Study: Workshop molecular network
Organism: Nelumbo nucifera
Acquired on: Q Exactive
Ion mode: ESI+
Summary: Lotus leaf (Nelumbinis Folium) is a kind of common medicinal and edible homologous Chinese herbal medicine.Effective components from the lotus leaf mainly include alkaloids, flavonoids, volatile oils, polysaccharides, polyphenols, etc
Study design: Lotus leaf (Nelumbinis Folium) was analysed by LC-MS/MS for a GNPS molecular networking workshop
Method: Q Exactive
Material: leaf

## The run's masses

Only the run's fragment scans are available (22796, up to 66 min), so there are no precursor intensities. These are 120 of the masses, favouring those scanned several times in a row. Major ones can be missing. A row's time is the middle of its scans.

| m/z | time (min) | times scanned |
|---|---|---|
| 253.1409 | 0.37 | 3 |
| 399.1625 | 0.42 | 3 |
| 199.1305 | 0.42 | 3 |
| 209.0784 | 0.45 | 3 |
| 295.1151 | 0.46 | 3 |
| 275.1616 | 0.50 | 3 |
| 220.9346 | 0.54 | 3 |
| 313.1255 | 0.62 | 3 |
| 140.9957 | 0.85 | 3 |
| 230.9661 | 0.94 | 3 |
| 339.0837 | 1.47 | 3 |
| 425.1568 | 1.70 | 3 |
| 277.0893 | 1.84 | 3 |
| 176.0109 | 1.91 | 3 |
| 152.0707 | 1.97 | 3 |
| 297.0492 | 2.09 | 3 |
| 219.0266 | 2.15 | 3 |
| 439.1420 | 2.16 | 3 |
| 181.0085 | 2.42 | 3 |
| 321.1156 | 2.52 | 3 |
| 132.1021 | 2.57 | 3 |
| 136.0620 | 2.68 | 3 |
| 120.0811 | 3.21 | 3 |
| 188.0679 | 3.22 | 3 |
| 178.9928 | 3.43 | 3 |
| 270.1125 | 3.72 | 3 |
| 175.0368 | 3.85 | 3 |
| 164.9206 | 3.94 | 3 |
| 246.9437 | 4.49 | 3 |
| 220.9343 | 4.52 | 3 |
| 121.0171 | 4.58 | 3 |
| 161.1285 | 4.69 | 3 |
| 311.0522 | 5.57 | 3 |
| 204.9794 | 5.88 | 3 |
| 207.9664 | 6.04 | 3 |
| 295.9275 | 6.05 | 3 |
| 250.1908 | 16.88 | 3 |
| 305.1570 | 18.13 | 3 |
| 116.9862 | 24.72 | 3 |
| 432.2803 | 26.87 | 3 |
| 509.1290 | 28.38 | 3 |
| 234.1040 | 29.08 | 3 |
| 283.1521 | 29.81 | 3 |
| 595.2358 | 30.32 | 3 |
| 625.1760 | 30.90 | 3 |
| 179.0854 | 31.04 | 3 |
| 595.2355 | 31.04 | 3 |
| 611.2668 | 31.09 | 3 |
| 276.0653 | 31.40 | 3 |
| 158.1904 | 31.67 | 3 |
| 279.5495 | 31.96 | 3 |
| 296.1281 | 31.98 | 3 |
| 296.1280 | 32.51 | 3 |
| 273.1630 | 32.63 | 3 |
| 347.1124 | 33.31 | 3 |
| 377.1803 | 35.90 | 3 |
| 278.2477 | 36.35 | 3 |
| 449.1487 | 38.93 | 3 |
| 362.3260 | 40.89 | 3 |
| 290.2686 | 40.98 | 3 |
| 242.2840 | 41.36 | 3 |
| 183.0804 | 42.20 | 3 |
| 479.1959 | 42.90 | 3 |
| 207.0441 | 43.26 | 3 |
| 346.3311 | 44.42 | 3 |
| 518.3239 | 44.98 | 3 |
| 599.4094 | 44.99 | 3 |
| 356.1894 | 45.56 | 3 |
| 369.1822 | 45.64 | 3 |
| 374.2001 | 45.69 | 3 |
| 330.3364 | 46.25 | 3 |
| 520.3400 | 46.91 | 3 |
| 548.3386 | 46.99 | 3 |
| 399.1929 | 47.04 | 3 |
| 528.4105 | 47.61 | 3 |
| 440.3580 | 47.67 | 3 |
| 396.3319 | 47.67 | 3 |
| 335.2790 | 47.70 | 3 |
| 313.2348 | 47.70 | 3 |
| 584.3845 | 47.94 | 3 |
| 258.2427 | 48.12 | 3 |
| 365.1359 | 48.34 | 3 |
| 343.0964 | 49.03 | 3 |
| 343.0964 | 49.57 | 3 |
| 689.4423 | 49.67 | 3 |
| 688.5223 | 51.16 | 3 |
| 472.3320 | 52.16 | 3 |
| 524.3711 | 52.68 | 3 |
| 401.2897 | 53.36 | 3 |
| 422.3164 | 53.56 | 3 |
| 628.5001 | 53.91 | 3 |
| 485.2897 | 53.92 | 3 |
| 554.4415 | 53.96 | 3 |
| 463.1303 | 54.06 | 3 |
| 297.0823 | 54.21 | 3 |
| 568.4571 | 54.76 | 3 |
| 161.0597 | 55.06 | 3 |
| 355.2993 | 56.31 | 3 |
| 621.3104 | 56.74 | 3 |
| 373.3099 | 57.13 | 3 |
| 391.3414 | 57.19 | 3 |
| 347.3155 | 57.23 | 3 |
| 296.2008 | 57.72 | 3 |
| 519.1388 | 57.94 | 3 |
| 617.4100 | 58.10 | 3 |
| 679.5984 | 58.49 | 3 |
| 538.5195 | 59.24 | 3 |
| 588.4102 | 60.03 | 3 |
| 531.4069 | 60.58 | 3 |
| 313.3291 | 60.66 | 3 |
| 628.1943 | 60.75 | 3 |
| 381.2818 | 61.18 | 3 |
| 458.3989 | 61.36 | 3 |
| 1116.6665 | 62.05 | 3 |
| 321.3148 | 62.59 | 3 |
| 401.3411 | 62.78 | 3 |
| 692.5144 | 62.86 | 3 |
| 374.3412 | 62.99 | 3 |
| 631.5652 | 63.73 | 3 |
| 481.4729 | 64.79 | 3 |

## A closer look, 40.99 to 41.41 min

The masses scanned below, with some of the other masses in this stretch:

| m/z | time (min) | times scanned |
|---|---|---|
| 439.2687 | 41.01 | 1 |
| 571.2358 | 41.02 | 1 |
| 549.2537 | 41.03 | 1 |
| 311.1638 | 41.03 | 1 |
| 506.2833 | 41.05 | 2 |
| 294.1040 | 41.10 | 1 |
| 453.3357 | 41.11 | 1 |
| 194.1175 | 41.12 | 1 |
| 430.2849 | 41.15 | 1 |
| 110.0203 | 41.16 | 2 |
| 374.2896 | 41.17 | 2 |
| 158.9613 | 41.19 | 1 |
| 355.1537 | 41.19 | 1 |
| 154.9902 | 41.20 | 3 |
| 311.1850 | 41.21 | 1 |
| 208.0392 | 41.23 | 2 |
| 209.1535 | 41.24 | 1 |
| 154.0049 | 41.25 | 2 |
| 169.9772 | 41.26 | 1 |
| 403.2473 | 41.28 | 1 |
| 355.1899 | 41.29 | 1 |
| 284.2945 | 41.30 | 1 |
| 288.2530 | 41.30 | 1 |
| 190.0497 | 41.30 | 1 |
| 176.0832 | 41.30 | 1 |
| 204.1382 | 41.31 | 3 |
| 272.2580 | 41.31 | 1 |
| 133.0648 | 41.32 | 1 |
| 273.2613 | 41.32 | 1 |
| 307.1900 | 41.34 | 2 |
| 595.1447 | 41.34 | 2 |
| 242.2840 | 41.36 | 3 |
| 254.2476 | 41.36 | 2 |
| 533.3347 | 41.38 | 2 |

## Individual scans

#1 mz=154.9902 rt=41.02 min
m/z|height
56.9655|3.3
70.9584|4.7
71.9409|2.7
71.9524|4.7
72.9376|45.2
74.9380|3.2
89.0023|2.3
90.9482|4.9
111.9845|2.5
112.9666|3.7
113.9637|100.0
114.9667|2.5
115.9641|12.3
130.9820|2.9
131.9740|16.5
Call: Reads as inorganic or metal-containing ion. (p = 0.80)

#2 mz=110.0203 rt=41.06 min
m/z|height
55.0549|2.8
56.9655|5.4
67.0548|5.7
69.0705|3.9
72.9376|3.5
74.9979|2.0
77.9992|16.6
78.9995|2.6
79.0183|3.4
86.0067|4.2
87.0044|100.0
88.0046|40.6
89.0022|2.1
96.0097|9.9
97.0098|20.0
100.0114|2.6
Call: Reads as inorganic or metal-containing ion. (p = 0.91)

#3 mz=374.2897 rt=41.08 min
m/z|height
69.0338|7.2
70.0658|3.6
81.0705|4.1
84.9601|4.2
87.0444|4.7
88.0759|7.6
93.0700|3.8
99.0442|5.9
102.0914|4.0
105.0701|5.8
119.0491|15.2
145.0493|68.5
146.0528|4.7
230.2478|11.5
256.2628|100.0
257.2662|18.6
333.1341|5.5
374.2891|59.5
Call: Ion formula probably C20H40NO5+. (p = 0.64).
Ranked candidates for C20H39NO5 [M+H]+:
- CCCCCCCCCCCCN(CCO)CCOC(=O)CCC(=O)O (in silico) 13%
- something else 87%
Peaks:
- 374.2891 C20H40NO5+ precursor
- 256.2628 C16H34NO+ (C4H6O4 lost)
- 230.2478 C14H32NO+ (C6H8O4 lost)
- 145.0493 C6H9O4+
- 119.0491 C8H7O+
- 105.0701 C8H9+
- 102.0914 C5H12NO+
- 99.0442 C5H7O2+
- 88.0759 C4H10NO+
- 87.0444 C4H7O2+
- 81.0705 C6H9+
- 69.0338 C4H5O+

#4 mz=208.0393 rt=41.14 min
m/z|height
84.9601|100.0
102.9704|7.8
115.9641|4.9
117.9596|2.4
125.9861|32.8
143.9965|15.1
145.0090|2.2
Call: Likely calcium adduct ion: CaC7H10N3O2+. (p = 0.80)

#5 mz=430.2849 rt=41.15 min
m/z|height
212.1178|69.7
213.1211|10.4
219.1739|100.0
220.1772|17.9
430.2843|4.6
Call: Ion formula probably C28H36N3O+. (p = 0.63).
Ranked candidates for C28H35N3O [M+H]+:
- CC(C)(C)c1cc(CNC(=Nc2ccccc2)Nc2ccccc2)cc(C(C)(C)C)c1O (in silico) 13%
- something else 87%
Peaks:
- 430.2843 C28H36N3O+ precursor
- 219.1739 C15H23O+
- 212.1178 C13H14N3+

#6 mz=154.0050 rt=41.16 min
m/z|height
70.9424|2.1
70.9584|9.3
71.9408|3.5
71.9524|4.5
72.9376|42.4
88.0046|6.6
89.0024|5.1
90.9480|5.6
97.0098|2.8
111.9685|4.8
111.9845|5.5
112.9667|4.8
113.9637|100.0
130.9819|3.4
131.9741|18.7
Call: Reads as inorganic or metal-containing ion. (p = 0.80)

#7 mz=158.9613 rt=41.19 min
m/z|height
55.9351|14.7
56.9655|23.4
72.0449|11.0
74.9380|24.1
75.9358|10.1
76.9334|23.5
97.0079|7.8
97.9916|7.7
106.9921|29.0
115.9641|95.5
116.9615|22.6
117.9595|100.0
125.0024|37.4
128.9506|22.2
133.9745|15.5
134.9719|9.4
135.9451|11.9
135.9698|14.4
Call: Reads as salt cluster ion. (p = 0.80)

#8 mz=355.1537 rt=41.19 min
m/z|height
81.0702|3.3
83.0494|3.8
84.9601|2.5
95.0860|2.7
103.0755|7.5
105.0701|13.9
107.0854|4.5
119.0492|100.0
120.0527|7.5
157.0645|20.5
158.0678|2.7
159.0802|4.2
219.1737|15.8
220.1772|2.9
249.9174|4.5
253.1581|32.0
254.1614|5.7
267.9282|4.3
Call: Ion formula probably C21H23O5+. This spectrum alone may not be enough to confirm it. (p = 0.60).
Ranked candidates for C21H22O5 [M+H]+:
- COc1cc(OC)c2cc1CCC(=O)CCCC(=O)c1ccc(O)c-2c1 16%
- something else 84%
Peaks:
- 253.1581 C18H21O+ (C3H2O4 lost)
- 159.0802 C11H11O+ (C10H12O4 lost)
- 157.0645 C11H9O+ (C10H14O4 lost)
- 119.0492 C8H7O+
- 107.0854 C8H11+
- 105.0701 C8H9+
- 103.0755 C5H11O2+

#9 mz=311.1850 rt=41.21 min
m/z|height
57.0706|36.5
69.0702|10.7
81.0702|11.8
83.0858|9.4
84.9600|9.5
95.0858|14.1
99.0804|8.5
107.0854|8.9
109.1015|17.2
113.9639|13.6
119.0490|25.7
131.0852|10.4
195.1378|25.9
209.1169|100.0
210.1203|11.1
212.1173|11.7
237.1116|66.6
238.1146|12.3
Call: Ion formula probably C17H27O5+. (p = 0.83).
Peaks:
- 237.1116 C13H17O4+ (C4H10O lost)
- 209.1169 C12H17O3+ (C5H10O2 lost)
- 195.1378 C12H19O2+ (C5H8O3 lost)
- 131.0852 C10H11+ (C7H16O5 lost)
- 119.0490 C8H7O+ (C9H20O4 lost)
- 109.1015 C8H13+
- 107.0854 C8H11+
- 99.0804 C6H11O+
- 95.0858 C7H11+
- 83.0858 C6H11+
- 81.0702 C6H9+
- 69.0702 C5H9+
- 57.0706 C4H9+

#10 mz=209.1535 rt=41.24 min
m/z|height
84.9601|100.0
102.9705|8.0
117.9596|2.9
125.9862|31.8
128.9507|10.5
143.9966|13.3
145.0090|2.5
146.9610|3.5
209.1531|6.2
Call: Ion formula probably C13H21O2+. This spectrum alone may not be enough to confirm it. Some main peaks are unassigned, so the spectrum may be mixed.

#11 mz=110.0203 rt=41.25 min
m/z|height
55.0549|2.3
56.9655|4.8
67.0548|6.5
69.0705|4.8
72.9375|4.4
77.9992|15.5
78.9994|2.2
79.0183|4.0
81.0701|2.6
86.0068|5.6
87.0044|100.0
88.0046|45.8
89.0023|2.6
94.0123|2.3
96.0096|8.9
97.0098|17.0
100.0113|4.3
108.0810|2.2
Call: Reads as inorganic or metal-containing ion. (p = 0.91)

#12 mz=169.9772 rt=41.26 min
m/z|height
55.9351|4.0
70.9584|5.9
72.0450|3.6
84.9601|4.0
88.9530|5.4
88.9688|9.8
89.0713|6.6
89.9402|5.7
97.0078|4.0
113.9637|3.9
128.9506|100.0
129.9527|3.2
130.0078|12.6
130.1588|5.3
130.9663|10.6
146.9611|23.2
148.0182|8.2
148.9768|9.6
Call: Reads as inorganic or metal-containing ion. (p = 0.80)

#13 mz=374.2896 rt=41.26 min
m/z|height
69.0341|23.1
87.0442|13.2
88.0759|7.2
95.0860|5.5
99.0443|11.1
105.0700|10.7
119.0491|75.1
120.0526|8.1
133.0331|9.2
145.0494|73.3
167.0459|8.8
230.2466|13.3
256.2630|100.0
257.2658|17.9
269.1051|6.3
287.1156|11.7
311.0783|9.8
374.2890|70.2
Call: Fragments with one fitting formula: 145.0494 C6H9O4+, 105.0700 C8H9+, 99.0443 C5H7O2+, 95.0860 C7H11+, 88.0759 C4H10NO+, 87.0442 C4H7O2+.

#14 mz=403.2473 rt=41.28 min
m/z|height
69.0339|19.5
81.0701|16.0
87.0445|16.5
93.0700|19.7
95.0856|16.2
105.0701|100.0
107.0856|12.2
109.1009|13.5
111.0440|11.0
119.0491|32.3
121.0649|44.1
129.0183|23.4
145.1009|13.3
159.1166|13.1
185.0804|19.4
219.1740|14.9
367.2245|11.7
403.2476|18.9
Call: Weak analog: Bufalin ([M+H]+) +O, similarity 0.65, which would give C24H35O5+. Ranked ion formulas (unconfirmed): C24H35O5+, score 0.82. If right, neutral C24H34O5, [M+H]+. If C24H35O5+: fragment formulas: 219.1740 C15H23O+, 185.0804 C9H13O4+, 159.1166 C12H15+, 145.1009 C11H13+, 129.0183 C5H5O4+, 121.0649 C8H9O+, 119.0491 C8H7O+, 111.0440 C6H7O2+, 109.1009 C8H13+, 107.0856 C8H11+, 105.0701 C8H9+, 95.0856 C7H11+, 93.0700 C7H9+, 87.0445 C4H7O2+, 81.0701 C6H9+, 69.0339 C4H5O+.

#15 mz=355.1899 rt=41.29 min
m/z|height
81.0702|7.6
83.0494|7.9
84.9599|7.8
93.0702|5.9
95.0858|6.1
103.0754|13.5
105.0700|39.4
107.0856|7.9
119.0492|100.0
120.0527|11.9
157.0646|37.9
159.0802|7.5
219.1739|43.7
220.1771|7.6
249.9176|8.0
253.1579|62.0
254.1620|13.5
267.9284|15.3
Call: Ion C22H27O4+, likely [M+H]+ of C22H26O4; structure open. (p = 0.83). Class: Steroids and steroid derivatives.
Ranked candidates for C22H26O4 [M+H]+:
- CC(=O)Oc1ccc2c(c1)C=CC1C2CCC2(C)C(OC(C)=O)CCC12 (in silico) 11%
- something else 89%
Peaks:
- 219.1739 C15H23O+ (C7H4O3 lost)
- 159.0802 C11H11O+ (C11H16O3 lost)
- 157.0646 C11H9O+ (C11H18O3 lost)
- 119.0492 C8H7O+
- 107.0856 C8H11+
- 105.0700 C8H9+
- 103.0754 C5H11O2+
- 95.0858 C7H11+
- 93.0702 C7H9+
- 83.0494 C5H7O+
- 81.0702 C6H9+

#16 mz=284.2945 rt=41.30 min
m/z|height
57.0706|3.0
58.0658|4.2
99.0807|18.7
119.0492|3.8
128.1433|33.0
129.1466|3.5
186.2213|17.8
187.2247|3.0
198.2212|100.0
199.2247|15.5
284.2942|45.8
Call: Ion C18H38NO+, likely [M+H]+ of C18H37NO; structure open. (p = 0.88).
Peaks:
- 284.2942 C18H38NO+ precursor
- 198.2212 C13H28N+ (C5H10O lost)
- 186.2213 C12H28N+ (C6H10O lost)
- 128.1433 C8H18N+ (C10H20O lost)
- 99.0807 C6H11O+ (C12H27N lost)
- 58.0658 C3H8N+

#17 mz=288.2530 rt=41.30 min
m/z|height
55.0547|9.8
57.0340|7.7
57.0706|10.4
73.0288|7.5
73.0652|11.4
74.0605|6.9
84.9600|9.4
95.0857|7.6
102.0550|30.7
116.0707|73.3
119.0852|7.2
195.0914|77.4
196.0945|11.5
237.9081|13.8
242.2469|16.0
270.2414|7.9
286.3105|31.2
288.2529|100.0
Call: Ion formula probably C16H34NO3+.

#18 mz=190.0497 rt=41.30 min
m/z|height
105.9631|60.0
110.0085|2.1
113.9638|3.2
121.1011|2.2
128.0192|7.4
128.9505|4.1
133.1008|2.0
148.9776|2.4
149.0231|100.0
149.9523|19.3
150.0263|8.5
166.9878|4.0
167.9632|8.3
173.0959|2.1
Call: Ion formula probably C10H8NO3+. (p = 0.53).
Peaks:
- 149.0231 C8H5O3+ (C2H3N lost)

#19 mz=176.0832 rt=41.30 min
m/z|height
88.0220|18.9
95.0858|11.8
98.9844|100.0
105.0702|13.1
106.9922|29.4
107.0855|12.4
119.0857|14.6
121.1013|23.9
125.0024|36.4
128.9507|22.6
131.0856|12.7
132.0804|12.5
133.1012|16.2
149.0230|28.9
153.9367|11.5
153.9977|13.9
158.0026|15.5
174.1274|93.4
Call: Fragments with one fitting formula: 132.0804 C9H10N+, 131.0856 C10H11+, 119.0857 C9H11+, 107.0855 C8H11+, 105.0702 C8H9+, 95.0858 C7H11+.

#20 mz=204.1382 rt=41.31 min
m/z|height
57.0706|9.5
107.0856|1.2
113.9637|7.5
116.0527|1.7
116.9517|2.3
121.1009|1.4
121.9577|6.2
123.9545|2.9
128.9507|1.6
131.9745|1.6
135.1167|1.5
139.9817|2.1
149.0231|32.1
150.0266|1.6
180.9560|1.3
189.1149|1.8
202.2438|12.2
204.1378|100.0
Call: Ion formula probably C13H18NO+.

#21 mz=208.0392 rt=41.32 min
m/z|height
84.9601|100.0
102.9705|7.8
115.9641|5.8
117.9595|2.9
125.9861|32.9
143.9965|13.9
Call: Likely calcium adduct ion: CaC7H10N3O2+. (p = 0.80)

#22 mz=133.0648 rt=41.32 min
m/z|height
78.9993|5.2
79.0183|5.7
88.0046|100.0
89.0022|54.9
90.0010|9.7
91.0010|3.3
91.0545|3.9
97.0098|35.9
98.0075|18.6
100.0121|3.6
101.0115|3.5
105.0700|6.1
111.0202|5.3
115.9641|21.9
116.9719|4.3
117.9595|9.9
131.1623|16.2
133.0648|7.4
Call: Ion formula probably C9H9O+. This spectrum alone may not be enough to confirm it. Some main peaks are unassigned, so the spectrum may be mixed.

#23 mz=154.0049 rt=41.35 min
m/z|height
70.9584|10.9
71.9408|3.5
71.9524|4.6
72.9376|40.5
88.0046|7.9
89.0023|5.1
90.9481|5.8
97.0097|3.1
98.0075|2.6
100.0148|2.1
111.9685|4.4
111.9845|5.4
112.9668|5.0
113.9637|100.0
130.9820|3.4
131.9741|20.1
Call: Reads as inorganic or metal-containing ion. (p = 0.80)

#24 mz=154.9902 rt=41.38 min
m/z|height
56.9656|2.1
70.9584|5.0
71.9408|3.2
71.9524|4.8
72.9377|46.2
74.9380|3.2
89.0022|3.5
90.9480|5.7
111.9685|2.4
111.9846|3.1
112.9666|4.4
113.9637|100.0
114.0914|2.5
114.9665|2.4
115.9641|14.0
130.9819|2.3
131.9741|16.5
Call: Reads as inorganic or metal-containing ion. (p = 0.80)

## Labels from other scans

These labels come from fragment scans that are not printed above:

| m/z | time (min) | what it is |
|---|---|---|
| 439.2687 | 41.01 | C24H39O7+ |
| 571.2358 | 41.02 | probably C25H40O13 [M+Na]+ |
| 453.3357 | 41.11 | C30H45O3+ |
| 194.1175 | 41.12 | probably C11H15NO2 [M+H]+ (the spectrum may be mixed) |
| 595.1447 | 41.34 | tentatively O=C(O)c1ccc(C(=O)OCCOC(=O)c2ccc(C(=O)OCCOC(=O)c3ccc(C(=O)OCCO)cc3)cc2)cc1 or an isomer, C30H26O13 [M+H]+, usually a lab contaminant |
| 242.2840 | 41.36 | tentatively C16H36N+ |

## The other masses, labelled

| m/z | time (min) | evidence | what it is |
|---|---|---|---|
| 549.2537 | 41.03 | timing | probably [M+H]+ of the molecule that gives 571.2358 (C25H40O13) |
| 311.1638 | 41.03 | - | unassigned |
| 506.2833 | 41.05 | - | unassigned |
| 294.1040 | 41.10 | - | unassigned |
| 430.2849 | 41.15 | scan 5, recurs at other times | tentatively C28H36N3O+ (perhaps background, or a peak's tail) |
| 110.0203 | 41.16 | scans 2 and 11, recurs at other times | probably an inorganic or metal-containing ion (perhaps background, or a peak's tail) |
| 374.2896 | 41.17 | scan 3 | tentatively C20H40NO5+ |
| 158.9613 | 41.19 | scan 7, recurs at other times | probably a salt cluster ion (perhaps background, or a peak's tail) |
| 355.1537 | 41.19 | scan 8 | tentatively C21H23O5+ |
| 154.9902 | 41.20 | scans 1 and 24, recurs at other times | probably an inorganic or metal-containing ion (perhaps background, or a peak's tail) |
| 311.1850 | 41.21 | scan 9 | tentatively C17H27O5+ |
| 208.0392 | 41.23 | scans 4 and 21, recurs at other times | probably a calcium adduct ion (perhaps background, or a peak's tail) |
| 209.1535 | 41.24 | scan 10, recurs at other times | tentatively C13H21O2+ (the spectrum may be mixed) (perhaps background, or a peak's tail) |
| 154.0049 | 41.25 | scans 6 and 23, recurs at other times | probably an inorganic or metal-containing ion (perhaps background, or a peak's tail) |
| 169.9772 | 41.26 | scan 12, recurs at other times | probably an inorganic or metal-containing ion (perhaps background, or a peak's tail) |
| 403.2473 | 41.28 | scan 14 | unassigned |
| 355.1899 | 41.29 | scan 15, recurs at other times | probably C22H26O4 [M+H]+ (perhaps background, or a peak's tail) |
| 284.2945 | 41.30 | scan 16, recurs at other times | probably C18H37NO [M+H]+ (perhaps background, or a peak's tail) |
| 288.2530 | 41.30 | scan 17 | tentatively C16H34NO3+ |
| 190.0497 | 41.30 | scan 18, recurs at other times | tentatively C10H8NO3+ (perhaps background, or a peak's tail) |
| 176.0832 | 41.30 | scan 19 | unassigned |
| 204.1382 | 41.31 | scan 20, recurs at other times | tentatively C13H18NO+ (perhaps background, or a peak's tail) |
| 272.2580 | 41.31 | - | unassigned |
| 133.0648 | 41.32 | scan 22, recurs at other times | tentatively C9H9O+ (the spectrum may be mixed) (perhaps background, or a peak's tail) |
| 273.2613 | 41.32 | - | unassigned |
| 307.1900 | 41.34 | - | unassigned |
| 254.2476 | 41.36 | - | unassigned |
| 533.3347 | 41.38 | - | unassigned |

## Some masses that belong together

- At 41.02 min, 2 masses probably come from one molecule, C25H40O13: 571.2358 [M+Na]+ and 549.2537 [M+H]+.